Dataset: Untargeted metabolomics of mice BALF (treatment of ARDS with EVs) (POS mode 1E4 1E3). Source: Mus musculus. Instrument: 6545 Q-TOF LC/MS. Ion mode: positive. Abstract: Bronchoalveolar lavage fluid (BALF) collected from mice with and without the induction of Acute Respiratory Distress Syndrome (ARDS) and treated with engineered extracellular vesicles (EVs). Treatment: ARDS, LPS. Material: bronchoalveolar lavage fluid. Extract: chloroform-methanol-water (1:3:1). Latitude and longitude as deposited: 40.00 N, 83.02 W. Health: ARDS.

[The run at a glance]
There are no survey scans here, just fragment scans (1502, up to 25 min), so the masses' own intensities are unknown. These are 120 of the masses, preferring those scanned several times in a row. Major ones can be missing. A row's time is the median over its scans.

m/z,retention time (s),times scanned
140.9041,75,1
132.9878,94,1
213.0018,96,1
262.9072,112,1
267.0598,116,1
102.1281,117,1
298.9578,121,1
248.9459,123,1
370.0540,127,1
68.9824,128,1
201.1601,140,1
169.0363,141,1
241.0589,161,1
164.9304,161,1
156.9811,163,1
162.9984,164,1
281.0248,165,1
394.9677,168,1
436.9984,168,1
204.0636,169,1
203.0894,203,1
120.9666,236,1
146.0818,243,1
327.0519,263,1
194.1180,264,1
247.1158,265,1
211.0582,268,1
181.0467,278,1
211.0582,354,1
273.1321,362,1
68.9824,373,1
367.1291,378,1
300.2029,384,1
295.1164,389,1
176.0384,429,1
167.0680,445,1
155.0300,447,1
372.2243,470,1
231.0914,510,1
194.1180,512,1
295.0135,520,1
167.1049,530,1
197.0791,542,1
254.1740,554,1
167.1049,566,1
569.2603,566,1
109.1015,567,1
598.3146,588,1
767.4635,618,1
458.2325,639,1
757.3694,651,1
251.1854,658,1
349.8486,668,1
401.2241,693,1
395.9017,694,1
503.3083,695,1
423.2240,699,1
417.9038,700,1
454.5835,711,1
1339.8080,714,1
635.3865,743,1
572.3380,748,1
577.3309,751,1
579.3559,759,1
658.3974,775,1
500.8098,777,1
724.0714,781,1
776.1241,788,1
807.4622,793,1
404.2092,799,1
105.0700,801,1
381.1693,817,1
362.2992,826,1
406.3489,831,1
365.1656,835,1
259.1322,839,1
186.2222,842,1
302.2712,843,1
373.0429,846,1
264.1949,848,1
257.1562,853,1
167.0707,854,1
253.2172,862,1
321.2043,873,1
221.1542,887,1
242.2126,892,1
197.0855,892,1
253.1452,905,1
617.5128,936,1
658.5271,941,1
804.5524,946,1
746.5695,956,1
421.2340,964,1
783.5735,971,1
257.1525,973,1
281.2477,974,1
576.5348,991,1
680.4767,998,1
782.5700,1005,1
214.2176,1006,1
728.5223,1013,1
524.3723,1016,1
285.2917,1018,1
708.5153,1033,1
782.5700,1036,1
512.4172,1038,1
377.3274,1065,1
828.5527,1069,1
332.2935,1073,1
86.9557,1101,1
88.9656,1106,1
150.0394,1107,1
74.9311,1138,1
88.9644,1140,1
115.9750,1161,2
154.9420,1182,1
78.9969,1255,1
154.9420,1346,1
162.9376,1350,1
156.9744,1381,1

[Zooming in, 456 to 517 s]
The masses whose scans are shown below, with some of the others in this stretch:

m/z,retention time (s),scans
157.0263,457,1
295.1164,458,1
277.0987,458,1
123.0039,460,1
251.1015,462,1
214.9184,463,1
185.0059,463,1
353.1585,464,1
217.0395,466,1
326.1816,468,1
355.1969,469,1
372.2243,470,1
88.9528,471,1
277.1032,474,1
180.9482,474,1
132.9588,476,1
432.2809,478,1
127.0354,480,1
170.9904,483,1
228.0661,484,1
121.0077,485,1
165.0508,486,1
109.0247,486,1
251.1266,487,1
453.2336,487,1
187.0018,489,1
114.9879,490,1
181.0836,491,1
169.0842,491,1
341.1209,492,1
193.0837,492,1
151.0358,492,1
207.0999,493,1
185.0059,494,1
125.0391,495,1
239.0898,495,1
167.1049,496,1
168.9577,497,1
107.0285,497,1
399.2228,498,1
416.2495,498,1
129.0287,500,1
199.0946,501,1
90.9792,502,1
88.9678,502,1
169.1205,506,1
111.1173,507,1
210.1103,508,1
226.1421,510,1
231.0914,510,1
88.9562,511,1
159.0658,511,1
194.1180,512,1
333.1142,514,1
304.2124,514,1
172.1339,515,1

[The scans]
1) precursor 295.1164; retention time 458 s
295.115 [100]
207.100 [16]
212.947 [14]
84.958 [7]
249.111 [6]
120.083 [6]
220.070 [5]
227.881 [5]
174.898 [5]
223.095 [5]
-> Mass differences fit CH2O2 to 249.111.

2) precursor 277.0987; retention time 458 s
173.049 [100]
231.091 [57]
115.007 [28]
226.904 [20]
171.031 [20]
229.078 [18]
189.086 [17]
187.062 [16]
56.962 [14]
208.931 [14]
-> Probably not a sample metabolite as such: calcium adduct ion, CaC10H21O6+.

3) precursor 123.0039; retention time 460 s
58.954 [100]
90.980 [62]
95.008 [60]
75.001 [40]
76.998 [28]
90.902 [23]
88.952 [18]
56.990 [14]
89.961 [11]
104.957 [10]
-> Reads as inorganic or metal-containing ion. A better scan would help confirm this.

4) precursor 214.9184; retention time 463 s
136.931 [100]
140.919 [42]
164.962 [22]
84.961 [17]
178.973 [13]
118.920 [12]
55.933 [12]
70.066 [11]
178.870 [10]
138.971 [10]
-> Reads as inorganic or metal-containing ion. A better scan would help confirm this.

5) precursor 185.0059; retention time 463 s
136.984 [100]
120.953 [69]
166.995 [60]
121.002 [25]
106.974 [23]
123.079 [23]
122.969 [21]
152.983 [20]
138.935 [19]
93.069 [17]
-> Reads as inorganic or metal-containing ion. A better scan would help confirm this.

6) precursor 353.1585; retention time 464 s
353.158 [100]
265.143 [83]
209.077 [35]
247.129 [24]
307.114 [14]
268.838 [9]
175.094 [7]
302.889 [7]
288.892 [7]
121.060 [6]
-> Tentative composition C14H21N6O5+.
Candidates for C14H20N6O5 [M+H]+, with the chance of each: CC1(C(=O)O)OCC(CO)(Nc2nc(N3CC3)nc(N3CC3)n2)CO1 (in silico), p=0.16 | none of these, p=0.84
Assigned peaks: 209.077: C7H9N6O2+ | 307.114: C12H15N6O4+ (C2H6O lost) | 353.158: precursor

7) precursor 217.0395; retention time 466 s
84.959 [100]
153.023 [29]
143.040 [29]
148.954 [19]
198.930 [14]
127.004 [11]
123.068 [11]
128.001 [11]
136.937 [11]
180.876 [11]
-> Mass differences fit CH2O2 + H2O to 153.023, C2H2O3 to 143.040.

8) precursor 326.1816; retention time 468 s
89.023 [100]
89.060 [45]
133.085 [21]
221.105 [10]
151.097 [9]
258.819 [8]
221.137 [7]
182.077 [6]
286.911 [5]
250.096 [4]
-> Tentatively 1,3,6,9,12,15,18-heptaoxacycloicosan-2-one, O=C1OCCOCCOCCOCCOCCOCCO1 (C13H24O8, [M+NH4]+).
Candidates for C13H24O8 [M+NH4]+, with the chance of each: 1,3,6,9,12,15,18-heptaoxacycloicosan-2-one, O=C1OCCOCCOCCOCCOCCOCCO1, p=0.70 | none of these, p=0.30
Assigned peaks: 89.023: C3H5O3+ | 89.060: C4H9O2+ | 133.085: C6H13O3+ | 151.097: C6H15O4+ | 221.137: C10H21O5+

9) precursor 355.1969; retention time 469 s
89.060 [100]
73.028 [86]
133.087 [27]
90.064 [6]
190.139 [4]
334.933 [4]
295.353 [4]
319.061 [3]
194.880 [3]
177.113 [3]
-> C15H31O9+; most likely C15H30O9 as [M+H]+. No structure assigned. Class: Carboxylic acids and derivatives.
Candidates for C15H30O9 [M+H]+, with the chance of each: O=COCCOCCOCCOCCOCCOCCOCCO (in silico), p=0.22 | none of these, p=0.78
Assigned peaks: 73.028: C3H5O2+ | 89.060: C4H9O2+ | 133.087: C6H13O3+

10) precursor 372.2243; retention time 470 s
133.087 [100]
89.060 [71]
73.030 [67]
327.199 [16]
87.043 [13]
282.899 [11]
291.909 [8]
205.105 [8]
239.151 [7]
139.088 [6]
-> Elutes with scan 9, and the two masses fit one molecule, C15H30O9, as [M+H]+ there and [M+NH4]+ here. That would make the ion C15H34NO9+.
Candidates for C15H30O9 [M+NH4]+, with the chance of each: O=COCCOCCOCCOCCOCCOCCOCCO (in silico), p=0.22 | O=C(O)CCOCCOCCOCCOCCOCCOCCO, p=0.05 | none of these, p=0.73
Assigned peaks: 73.030: C3H5O2+ | 87.043: C4H7O2+ | 89.060: C4H9O2+ | 133.087: C6H13O3+ | 239.151: C10H23O6+ | 327.199: C14H31O8+ (CH3NO lost)

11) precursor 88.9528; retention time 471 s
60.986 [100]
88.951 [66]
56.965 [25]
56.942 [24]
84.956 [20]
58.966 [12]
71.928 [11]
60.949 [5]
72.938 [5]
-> Reads as inorganic or metal-containing ion. A better scan would help confirm this.

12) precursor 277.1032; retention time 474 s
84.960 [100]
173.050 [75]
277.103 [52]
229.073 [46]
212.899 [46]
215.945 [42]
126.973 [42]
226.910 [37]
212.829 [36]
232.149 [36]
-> Unknown.

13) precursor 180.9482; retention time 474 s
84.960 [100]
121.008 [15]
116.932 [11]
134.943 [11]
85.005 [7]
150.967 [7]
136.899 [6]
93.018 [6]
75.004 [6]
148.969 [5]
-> Reads as inorganic or metal-containing ion.

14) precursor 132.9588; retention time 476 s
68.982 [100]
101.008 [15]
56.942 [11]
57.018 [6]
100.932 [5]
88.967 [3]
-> Reads as inorganic or metal-containing ion.

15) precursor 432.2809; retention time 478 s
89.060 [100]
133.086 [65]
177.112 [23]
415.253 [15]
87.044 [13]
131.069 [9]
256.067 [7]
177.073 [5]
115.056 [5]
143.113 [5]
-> [M+NH4]+ of C18H38O10, probably Nonaethylene glycol, OCCOCCOCCOCCOCCOCCOCCOCCOCCO. Class: Organooxygen compounds.
Candidates for C18H38O10 [M+NH4]+, with the chance of each: Nonaethylene glycol, OCCOCCOCCOCCOCCOCCOCCOCCOCCO, p=0.87 | none of these, p=0.13
Assigned peaks: 87.044: C4H7O2+ | 89.060: C4H9O2+ | 133.086: C6H13O3+ | 177.112: C8H17O4+ | 415.253: C18H39O10+ (NH3 lost)

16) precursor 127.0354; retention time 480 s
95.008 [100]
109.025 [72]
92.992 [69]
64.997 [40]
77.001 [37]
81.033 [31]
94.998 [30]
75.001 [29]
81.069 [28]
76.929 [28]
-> Probably not a sample metabolite as such: magnesium adduct ion, MgC3H7N2O2+. A better scan would help confirm this.

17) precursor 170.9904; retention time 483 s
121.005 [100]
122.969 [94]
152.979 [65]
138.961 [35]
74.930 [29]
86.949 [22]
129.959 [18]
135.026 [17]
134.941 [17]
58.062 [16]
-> Reads as inorganic or metal-containing ion.

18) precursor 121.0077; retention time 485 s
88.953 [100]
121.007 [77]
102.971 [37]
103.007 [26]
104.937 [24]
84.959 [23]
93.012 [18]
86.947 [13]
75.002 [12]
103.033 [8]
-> Reads as inorganic or metal-containing ion.

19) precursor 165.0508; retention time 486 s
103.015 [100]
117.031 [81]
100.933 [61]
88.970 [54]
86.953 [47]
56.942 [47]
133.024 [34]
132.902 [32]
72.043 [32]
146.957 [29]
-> Mass differences fit CH4O to 133.024.

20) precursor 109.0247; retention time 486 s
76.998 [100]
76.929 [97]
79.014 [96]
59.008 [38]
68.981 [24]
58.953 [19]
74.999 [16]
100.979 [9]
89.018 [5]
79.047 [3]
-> Mass differences fit CH2O to 79.014, CH4O to 76.998.

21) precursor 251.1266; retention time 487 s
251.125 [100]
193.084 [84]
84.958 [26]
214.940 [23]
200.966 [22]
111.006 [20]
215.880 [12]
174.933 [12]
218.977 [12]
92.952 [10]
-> Tentative composition C12H20NaO4+. A better scan would help confirm this.

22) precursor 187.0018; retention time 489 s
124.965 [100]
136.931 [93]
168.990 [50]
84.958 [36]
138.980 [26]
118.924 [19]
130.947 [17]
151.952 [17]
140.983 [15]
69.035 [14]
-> Reads as inorganic or metal-containing ion. A better scan would help confirm this.

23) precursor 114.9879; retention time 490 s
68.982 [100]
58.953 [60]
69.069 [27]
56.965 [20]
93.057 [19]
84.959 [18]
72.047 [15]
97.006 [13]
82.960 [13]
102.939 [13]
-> Reads as inorganic or metal-containing ion.

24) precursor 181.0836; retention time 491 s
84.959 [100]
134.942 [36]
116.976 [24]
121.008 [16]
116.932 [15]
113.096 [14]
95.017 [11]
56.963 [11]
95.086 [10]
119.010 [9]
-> Not annotated.

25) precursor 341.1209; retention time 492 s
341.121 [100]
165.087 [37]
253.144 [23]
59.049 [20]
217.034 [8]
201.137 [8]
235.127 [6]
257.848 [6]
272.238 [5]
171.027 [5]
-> Tentative composition C14H22NaO8+.

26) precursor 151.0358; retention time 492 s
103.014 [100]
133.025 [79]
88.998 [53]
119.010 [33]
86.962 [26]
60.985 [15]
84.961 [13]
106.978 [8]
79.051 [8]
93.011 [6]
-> Mass differences fit H2O to 133.025, CH4O to 119.010.

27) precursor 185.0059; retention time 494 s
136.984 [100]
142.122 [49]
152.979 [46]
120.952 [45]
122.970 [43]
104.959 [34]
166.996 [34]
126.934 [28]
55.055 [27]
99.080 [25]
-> Reads as inorganic or metal-containing ion. A better scan would help confirm this.

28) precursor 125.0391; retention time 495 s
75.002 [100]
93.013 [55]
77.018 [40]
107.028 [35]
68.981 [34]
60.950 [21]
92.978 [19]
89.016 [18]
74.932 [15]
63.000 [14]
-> Probably not a sample metabolite as such: aluminium adduct ion, AlC2H10O4+.

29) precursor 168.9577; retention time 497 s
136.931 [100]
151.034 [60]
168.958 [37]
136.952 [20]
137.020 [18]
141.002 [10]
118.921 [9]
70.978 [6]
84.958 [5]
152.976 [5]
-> Reads as inorganic or metal-containing ion. A better scan would help confirm this.

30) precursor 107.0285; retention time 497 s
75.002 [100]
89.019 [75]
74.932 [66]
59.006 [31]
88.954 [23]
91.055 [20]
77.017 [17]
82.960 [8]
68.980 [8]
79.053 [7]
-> Mass differences fit CH2O to 77.017, CH4O to 75.002.

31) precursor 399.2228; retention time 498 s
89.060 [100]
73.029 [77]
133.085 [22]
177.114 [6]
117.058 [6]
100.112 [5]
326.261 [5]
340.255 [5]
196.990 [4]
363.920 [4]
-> C17H35O10+; most likely C17H34O10 as [M+H]+. No structure assigned.
Candidates for C17H34O10 [M+H]+, with the chance of each: O=COCCOCCOCCOCCOCCOCCOCCOCCO (in silico), p=0.17 | O=C(O)CCOCCOCCOCCOCCOCCOCCOCCO, p=0.15 | none of these, p=0.68
Assigned peaks: 73.029: C3H5O2+ | 89.060: C4H9O2+ | 133.085: C6H13O3+

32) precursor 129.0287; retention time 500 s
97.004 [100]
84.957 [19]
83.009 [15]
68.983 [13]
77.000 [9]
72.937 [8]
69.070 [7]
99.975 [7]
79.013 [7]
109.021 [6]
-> Reads as inorganic or metal-containing ion. A better scan would help confirm this.

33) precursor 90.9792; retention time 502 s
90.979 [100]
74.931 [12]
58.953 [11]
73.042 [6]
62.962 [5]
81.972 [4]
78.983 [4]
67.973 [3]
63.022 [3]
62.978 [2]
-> Reads as inorganic or metal-containing ion.

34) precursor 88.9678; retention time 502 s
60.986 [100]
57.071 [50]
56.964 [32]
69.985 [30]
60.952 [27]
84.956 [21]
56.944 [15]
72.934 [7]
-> Reads as inorganic or metal-containing ion.

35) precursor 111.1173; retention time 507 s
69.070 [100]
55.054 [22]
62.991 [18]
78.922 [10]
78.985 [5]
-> The ion is C8H15+.
Assigned peaks: 55.054: C4H7+ (C4H8 lost) | 69.070: C5H9+ (C3H6 lost)

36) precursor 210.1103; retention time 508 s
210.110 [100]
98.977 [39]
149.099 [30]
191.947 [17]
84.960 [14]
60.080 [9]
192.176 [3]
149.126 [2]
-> Tentative composition C9H17NNaO3+. Another ion of the same compound would help confirm this.

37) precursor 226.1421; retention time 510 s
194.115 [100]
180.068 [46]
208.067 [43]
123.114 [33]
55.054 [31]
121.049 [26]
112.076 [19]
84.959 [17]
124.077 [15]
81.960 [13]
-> Mass differences fit CH4O to 194.115.

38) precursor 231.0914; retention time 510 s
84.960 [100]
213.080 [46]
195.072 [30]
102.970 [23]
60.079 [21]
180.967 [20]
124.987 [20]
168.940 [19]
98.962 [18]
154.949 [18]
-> Mass differences fit H2O to 213.080.

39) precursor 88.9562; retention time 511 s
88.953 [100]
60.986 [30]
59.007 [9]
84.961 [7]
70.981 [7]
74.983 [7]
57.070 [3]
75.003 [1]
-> Reads as inorganic or metal-containing ion.

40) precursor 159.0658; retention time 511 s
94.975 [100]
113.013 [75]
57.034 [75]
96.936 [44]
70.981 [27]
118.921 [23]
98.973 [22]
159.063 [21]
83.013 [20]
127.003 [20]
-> Tentative composition C7H11O4+. A better scan would help confirm this. Much of the strong signal is not assigned to this ion.

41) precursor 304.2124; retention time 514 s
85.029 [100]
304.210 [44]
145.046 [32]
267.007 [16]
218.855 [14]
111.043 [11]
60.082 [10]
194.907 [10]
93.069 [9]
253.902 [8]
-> [M+H]+ of CAR 8:0;O, C15H29NO5 (rule-based lipid annotation).
Assigned peaks: 60.082: C3H10N+ | 85.029: C4H5O2+ | 93.069: C7H9+ | 111.043: C6H7O2+ | 304.210: precursor

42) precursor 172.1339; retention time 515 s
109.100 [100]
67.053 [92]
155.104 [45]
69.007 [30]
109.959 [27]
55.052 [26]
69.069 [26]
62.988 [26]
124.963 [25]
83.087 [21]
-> The ion is C9H18NO2+.

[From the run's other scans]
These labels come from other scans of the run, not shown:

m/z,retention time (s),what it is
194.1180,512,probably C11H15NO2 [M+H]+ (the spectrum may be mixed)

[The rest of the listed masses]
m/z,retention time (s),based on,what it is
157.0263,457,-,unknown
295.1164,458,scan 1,unknown
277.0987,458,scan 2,probably a calcium adduct ion
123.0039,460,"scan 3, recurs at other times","probably an inorganic or metal-containing ion (perhaps background, or a peak's tail)"
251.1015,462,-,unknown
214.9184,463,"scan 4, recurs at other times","probably an inorganic or metal-containing ion (perhaps background, or a peak's tail)"
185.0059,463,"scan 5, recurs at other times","probably an inorganic or metal-containing ion (perhaps background, or a peak's tail)"
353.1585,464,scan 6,tentatively C14H21N6O5+
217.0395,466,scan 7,unknown
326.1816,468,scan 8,"tentatively 1,3,6,9,12,15,18-heptaoxacycloicosan-2-one, C13H24O8 [M+NH4]+, usually a lab contaminant"
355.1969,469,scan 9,probably C15H30O9 [M+H]+
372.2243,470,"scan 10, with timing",probably [M+NH4]+ of the molecule that gives 355.1969 (C15H30O9)
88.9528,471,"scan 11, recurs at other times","probably an inorganic or metal-containing ion (perhaps background, or a peak's tail)"
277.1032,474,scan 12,unknown
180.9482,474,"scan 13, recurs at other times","probably an inorganic or metal-containing ion (perhaps background, or a peak's tail)"
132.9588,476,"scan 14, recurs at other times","probably an inorganic or metal-containing ion (perhaps background, or a peak's tail)"
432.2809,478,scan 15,"likely Nonaethylene glycol, C18H38O10 [M+NH4]+, usually a lab contaminant"
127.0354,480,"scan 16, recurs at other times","probably a magnesium adduct ion (perhaps background, or a peak's tail)"
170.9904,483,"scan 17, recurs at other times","probably an inorganic or metal-containing ion (perhaps background, or a peak's tail)"
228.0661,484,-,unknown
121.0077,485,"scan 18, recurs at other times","probably an inorganic or metal-containing ion (perhaps background, or a peak's tail)"
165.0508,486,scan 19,unknown
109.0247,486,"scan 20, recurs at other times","unknown (perhaps background, or a peak's tail)"
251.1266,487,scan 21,tentatively C12H20NaO4+
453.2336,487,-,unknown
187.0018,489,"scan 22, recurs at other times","probably an inorganic or metal-containing ion (perhaps background, or a peak's tail)"
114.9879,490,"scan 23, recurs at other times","probably an inorganic or metal-containing ion (perhaps background, or a peak's tail)"
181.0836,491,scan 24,unknown
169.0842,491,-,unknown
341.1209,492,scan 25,tentatively C14H22NaO8+
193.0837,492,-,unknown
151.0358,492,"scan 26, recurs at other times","unknown (perhaps background, or a peak's tail)"
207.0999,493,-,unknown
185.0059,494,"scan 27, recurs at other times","probably an inorganic or metal-containing ion (perhaps background, or a peak's tail)"
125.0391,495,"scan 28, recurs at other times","probably an aluminium adduct ion (perhaps background, or a peak's tail)"
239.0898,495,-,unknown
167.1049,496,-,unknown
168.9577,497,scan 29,probably an inorganic or metal-containing ion
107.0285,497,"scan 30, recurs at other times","unknown (perhaps background, or a peak's tail)"
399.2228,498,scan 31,probably C17H34O10 [M+H]+
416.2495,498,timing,probably [M+NH4]+ of the molecule that gives 399.2228 (C17H34O10)
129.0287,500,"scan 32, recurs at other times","probably an inorganic or metal-containing ion (perhaps background, or a peak's tail)"
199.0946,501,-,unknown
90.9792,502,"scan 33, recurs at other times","probably an inorganic or metal-containing ion (perhaps background, or a peak's tail)"
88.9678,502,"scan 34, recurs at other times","probably an inorganic or metal-containing ion (perhaps background, or a peak's tail)"
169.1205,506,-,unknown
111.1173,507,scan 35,C8H15+
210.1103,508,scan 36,tentatively C9H17NNaO3+
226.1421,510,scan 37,unknown
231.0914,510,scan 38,unknown
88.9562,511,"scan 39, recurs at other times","probably an inorganic or metal-containing ion (perhaps background, or a peak's tail)"
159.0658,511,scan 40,tentatively C7H11O4+ (the spectrum may be mixed)
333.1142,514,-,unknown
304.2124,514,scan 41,"CAR 8:0;O, C15H29NO5 [M+H]+"
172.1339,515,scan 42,probably C9H18NO2+

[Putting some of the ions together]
- At 469 s, 2 masses probably come from one molecule, C15H30O9: 355.1969 [M+H]+ and 372.2243 [M+NH4]+.
- At 498 s, 2 masses probably come from one molecule, C17H34O10: 399.2228 [M+H]+ and 416.2495 [M+NH4]+.